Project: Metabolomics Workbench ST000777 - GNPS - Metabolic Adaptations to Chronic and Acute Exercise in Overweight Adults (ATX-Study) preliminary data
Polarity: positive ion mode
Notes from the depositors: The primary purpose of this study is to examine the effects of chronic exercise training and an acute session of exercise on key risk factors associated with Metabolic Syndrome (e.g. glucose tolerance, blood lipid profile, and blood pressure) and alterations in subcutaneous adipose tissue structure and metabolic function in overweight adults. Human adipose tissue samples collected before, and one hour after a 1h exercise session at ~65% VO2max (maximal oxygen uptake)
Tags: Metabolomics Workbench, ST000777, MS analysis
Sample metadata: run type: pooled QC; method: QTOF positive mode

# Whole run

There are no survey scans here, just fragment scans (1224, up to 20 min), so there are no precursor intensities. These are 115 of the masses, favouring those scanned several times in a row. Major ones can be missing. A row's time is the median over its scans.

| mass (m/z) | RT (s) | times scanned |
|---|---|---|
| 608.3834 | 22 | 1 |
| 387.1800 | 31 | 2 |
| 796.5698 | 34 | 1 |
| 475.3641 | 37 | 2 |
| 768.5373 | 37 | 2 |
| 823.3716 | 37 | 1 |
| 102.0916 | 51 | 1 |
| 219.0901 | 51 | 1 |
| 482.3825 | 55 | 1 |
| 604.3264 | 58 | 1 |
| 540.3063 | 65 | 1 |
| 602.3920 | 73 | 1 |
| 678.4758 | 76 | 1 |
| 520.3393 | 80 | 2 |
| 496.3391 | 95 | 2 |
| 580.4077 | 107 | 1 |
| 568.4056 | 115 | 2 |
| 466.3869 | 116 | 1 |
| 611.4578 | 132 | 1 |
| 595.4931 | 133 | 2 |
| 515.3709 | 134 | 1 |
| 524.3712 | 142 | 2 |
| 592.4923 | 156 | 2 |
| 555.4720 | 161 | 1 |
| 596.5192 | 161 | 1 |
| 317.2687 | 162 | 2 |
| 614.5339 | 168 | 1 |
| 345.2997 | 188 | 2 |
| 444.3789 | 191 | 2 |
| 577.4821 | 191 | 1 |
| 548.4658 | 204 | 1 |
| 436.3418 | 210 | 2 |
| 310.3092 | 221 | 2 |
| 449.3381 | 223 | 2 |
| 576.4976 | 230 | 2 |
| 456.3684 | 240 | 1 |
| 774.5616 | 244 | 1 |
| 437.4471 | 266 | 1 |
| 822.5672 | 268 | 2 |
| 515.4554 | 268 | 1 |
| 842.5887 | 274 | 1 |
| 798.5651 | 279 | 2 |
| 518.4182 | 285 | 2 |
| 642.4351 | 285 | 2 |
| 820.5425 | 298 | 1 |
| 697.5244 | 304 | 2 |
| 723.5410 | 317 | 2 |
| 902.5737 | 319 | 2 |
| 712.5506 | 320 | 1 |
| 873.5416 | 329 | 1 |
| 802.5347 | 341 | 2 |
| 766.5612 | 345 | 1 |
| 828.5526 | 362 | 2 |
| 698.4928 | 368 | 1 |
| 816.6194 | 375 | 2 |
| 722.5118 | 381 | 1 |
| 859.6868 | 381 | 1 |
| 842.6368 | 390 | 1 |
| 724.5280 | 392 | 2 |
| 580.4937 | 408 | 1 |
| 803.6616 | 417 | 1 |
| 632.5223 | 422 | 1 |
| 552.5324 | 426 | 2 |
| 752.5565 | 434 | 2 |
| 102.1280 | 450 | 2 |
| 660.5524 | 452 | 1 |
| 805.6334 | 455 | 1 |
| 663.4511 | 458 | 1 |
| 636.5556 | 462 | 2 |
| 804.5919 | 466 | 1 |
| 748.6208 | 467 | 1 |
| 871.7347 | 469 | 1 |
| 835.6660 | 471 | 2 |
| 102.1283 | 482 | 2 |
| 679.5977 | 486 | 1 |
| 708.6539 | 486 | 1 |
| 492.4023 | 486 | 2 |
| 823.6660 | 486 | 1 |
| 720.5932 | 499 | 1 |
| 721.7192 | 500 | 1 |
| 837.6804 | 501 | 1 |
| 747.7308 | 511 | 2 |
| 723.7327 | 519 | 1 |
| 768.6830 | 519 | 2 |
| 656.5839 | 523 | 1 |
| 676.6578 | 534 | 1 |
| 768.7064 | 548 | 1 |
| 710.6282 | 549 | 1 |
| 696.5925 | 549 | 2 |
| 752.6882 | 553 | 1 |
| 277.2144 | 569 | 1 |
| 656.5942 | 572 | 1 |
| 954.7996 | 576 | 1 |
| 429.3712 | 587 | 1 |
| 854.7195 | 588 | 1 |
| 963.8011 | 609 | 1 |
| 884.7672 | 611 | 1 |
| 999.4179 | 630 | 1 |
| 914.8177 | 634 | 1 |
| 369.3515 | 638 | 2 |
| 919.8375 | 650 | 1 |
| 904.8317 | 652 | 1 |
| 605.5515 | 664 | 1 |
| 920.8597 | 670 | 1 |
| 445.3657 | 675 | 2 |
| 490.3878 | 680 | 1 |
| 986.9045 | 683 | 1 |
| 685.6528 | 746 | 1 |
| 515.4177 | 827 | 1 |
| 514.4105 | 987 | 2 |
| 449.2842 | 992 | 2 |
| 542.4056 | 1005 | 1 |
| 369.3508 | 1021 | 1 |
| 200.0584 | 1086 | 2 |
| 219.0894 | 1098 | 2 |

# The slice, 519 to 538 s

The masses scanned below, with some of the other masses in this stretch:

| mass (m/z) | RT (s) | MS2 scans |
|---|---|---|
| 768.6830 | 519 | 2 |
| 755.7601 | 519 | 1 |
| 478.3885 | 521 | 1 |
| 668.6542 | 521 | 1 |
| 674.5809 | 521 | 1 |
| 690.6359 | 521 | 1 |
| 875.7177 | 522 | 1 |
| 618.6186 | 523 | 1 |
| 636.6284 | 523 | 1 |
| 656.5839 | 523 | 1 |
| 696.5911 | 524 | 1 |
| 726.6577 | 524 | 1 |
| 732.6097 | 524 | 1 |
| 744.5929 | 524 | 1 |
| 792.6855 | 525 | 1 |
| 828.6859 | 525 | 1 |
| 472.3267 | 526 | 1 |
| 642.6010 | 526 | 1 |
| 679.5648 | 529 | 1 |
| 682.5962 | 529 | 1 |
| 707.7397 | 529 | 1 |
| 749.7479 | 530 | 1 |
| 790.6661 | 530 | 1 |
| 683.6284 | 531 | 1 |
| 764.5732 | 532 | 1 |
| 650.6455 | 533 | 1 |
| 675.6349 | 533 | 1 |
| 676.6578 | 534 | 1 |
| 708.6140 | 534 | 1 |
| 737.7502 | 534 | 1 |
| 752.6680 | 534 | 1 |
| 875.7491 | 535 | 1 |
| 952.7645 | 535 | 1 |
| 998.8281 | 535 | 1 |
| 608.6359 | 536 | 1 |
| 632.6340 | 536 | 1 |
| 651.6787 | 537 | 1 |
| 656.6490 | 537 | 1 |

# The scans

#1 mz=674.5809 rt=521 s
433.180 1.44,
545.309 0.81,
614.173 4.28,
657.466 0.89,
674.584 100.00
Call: Tentative composition C41H81KNO3+. This ion alone may not settle the call.

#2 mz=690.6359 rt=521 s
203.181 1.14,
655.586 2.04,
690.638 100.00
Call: Composition C42H85NNaO4+; not identified further. This ion alone may not settle the call.

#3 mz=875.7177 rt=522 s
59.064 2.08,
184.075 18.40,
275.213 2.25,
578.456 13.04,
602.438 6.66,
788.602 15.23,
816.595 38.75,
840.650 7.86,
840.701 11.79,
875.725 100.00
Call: Tentative composition C49H100N2O8P+.

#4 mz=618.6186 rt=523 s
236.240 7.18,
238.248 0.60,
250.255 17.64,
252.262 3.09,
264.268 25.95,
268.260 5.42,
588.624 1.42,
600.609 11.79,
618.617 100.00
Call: Composition C41H80NO2+; not identified further. This scan alone may not settle the call.
Fragment ions: 264.268: C18H34N+ | 600.609: C41H78NO+ | 618.617: precursor

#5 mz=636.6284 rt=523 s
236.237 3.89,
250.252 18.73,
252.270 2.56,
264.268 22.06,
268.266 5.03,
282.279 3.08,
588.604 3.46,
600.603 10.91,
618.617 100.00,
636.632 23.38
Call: A weak lead: Cer 41:1;O2, C41H81NO3, [M+H]+.
Fragment ions: 250.252: C17H32N+ | 264.268: C18H34N+ | 618.617: C41H80NO2+ | 636.632: precursor

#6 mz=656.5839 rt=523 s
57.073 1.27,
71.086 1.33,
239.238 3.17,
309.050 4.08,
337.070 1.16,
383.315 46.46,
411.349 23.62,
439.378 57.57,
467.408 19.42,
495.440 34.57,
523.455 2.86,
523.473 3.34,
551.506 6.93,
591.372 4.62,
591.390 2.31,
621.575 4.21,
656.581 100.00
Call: [M+NH4]+ of TG 36:0, C39H74O6 (rule-based lipid annotation).
Fragment ions: 239.238: C16H31O+ | 383.315: C23H43O4+ | 411.349: C25H47O4+ | 439.378: C27H51O4+ | 467.408: C29H55O4+ | 495.440: C31H59O4+ | 523.473: C33H63O4+ | 551.506: C35H67O4+ | 656.581: precursor

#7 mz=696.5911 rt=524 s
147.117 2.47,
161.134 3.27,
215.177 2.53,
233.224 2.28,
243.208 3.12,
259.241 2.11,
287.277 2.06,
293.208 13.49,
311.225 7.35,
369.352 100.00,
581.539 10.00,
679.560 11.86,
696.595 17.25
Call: C45H78NO4+; most likely C45H74O4 as [M+NH4]+. No structure assigned.
Fragment ions: 369.352: C27H45+ | 696.595: precursor

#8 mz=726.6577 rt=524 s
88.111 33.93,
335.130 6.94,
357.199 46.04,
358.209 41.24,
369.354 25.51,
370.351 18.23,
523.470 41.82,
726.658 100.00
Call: Composition C44H88NO6+; not identified further. This scan alone may not settle the call.

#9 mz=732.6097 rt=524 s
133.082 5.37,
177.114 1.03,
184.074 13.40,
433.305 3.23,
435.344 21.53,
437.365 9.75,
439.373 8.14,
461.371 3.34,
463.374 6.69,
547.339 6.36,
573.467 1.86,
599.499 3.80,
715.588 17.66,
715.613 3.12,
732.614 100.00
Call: triacylglycerol; TG 42:4; C45H78O6; [M+NH4]+.
Fragment ions: 437.365: C27H49O4+ | 715.588: C45H79O6+ | 715.613: C45H81NO5+• | 732.614: precursor

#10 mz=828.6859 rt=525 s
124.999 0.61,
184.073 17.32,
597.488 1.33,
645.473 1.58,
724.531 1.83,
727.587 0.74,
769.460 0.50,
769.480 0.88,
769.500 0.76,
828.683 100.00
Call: Lipid: PC O-40:2 (C48H94NO7P, [M+H]+). Only the total of carbons and double bonds is known.
Fragment ions: 184.073: C5H15NO4P+ | 597.488: C32H70O7P+ | 828.683: precursor

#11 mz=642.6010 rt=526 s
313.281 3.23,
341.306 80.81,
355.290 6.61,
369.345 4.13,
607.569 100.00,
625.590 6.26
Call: The fragments point to diacylglycerol: DG 18:0_18:0, C39H76O5, [M+NH4]+. Branching and the place of the chain on the backbone are not determined.
Fragment ions: 341.306: C21H41O3+ | 607.569: C39H75O4+

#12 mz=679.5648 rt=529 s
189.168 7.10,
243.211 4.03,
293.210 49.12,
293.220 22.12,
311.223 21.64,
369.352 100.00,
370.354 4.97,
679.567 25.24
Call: Composition C45H75O4+; not identified further.
Fragment ions: 243.211: C18H27+ | 293.210: C18H29O3+ | 311.223: C18H31O4+ | 369.352: C27H45+ | 679.567: precursor

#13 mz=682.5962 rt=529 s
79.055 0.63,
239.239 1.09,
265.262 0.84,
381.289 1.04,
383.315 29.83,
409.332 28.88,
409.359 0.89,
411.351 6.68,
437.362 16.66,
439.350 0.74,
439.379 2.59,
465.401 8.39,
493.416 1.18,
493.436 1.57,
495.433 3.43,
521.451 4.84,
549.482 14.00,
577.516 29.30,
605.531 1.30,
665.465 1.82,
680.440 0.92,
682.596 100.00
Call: C41H80NO6+; most likely C41H76O6 as [M+NH4]+. No structure assigned.
Fragment ions: 383.315: C23H43O4+ | 409.332: C25H45O4+ | 437.362: C27H49O4+ | 439.379: C27H51O4+ | 577.516: C37H69O4+ | 682.596: precursor

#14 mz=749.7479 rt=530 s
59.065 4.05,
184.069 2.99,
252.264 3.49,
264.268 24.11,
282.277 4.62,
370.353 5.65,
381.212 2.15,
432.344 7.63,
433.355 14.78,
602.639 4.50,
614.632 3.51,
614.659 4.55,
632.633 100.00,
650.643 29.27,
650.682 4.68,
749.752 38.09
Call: Likely the lipid Cer 48:2;O2 (C48H93NO3, [M+NH4]+).
Fragment ions: 264.268: C18H34N+ | 282.277: C18H36NO+ | 614.659: C43H84N+ | 632.633: C42H82NO2+ | 650.643: C42H84NO3+ | 650.682: C43H88NO2+ | 749.752: precursor

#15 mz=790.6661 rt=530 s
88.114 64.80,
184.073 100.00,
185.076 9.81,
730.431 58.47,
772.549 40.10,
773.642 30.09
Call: [M+H]+ of PC O-37:0, C45H92NO7P (rule-based lipid annotation). Sum composition; the individual chains are not resolved.
Fragment ions: 184.073: C5H15NO4P+ | 773.642: C45H90O7P+

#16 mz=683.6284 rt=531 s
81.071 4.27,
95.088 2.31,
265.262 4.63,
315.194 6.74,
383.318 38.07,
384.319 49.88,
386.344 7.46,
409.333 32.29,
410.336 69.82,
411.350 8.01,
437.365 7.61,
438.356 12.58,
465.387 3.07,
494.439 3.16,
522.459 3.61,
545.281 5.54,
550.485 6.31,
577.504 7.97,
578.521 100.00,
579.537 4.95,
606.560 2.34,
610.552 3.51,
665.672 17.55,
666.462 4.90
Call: Tentative composition C41H83N2O5+. This ion alone may not settle the call.

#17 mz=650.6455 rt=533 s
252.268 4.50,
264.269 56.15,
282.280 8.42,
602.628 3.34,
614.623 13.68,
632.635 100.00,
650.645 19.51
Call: Fragments are those of a ceramide. Mass fits Cer 18:1;O2/24:0, C42H83NO3, as [M+H]+. Double-bond positions are not determined.
Fragment ions: 252.268: C17H34N+ | 264.269: C18H34N+ | 282.280: C18H36NO+ | 614.623: C42H80NO+ | 632.635: C42H82NO2+ | 650.645: precursor

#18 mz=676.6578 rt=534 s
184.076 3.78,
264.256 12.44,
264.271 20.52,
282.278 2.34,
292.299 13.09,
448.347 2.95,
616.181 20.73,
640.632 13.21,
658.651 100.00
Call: A weak lead: Cer 44:2;O2, C44H85NO3, [M+H]+. This scan alone may not settle the call.
Fragment ions: 292.299: C20H38N+ | 658.651: C44H84NO2+

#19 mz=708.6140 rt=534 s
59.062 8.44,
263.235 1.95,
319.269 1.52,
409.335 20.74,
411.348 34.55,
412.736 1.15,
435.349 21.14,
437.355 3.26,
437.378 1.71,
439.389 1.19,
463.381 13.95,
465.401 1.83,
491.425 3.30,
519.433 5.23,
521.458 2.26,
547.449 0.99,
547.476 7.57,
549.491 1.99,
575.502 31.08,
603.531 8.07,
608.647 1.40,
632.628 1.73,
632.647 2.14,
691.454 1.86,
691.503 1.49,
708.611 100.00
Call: Lipid: TG 40:2 (C43H78O6, [M+NH4]+).
Fragment ions: 263.235: C18H31O+ | 411.348: C25H47O4+ | 435.349: C27H47O4+ | 463.381: C29H51O4+ | 521.458: C33H61O4+ | 547.476: C35H63O4+ | 549.491: C35H65O4+ | 575.502: C37H67O4+ | 603.531: C39H71O4+ | 708.611: precursor

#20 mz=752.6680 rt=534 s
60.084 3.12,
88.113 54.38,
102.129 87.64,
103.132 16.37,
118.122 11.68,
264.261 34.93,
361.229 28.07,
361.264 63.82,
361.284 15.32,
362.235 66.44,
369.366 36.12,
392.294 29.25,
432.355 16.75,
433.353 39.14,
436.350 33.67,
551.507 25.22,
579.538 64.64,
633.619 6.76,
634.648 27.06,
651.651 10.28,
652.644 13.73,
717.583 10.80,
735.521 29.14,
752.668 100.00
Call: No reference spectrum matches. No confident formula. By mass alone: 118.122 C6H16NO+, 88.113 C5H14N+.

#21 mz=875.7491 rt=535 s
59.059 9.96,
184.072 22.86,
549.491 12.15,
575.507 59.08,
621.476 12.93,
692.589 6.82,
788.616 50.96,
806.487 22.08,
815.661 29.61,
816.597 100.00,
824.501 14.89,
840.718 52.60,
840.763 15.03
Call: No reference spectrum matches. No confident formula. Precursor loses H2O + NH3 to 840.718. By mass alone: 59.059 C2H7N2+.

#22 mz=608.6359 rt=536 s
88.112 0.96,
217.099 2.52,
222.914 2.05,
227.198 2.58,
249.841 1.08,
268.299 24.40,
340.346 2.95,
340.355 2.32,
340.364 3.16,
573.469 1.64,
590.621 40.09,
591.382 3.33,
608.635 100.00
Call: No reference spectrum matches. Tentative formulas, best first: C40H82NO2+ 0.37.

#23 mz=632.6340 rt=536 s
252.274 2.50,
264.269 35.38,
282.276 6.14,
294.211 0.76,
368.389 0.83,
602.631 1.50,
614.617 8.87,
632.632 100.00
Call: Elutes with scan 17, and the two masses fit one molecule, C42H83NO3, as [M+H]+ there and [M+H-H2O]+ here. That would make the ion C42H82NO2+.
Fragment ions: 264.269: C18H34N+ | 632.632: precursor

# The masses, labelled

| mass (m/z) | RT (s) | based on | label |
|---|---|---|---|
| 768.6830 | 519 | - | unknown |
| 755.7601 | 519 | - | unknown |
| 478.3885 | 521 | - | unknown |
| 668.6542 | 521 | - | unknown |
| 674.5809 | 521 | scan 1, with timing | probably [M+K]+ of the molecule that gives 636.6284 (tentatively Cer 41:1;O2) |
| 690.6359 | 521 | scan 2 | probably C42H85NNaO4+ |
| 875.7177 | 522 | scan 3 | tentatively C49H100N2O8P+ |
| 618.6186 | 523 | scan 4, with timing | probably [M+H-H2O]+ of the molecule that gives 636.6284 (tentatively Cer 41:1;O2) |
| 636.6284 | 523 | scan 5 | tentatively Cer 41:1;O2, C41H81NO3 [M+H]+ |
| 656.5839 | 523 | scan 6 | TG 36:0, C39H74O6 [M+NH4]+ |
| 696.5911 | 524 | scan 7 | probably C45H74O4 [M+NH4]+ |
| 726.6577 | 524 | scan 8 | probably C44H88NO6+ |
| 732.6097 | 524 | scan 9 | TG 42:4, C45H78O6 [M+NH4]+ |
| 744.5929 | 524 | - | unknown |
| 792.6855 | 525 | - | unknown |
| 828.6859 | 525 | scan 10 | PC O-40:2, C48H94NO7P [M+H]+ |
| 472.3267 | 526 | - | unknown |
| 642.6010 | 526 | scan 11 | DG 18:0_18:0, C39H76O5 [M+NH4]+ |
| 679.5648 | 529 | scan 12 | C45H75O4+ |
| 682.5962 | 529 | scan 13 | probably C41H76O6 [M+NH4]+ |
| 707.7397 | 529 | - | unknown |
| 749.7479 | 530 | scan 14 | likely Cer 48:2;O2, C48H93NO3 [M+NH4]+ |
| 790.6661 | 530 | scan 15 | PC O-37:0, C45H92NO7P [M+H]+ |
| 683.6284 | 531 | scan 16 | tentatively C41H83N2O5+ |
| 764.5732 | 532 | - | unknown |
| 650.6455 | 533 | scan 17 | Cer 18:1;O2/24:0, C42H83NO3 [M+H]+ |
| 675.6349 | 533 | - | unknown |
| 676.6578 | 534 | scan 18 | tentatively Cer 44:2;O2, C44H85NO3 [M+H]+ |
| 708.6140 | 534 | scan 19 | TG 40:2, C43H78O6 [M+NH4]+ |
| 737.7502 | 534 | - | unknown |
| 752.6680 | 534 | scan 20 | unknown |
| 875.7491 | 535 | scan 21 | unknown |
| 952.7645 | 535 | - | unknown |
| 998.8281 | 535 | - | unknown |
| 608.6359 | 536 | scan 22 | unknown |
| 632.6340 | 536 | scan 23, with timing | probably [M+H-H2O]+ of the molecule that gives 650.6455 (Cer 18:1;O2/24:0) |
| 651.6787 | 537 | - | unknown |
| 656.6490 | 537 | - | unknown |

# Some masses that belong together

- At 523 s, 3 masses probably come from one molecule, tentatively Cer 41:1;O2 (C41H81NO3): 636.6284 [M+H]+, 674.5809 [M+K]+ and 618.6186 [M+H-H2O]+.
- At 533 s, 2 masses probably come from one molecule, Cer 18:1;O2/24:0 (C42H83NO3): 650.6455 [M+H]+ and 632.6340 [M+H-H2O]+.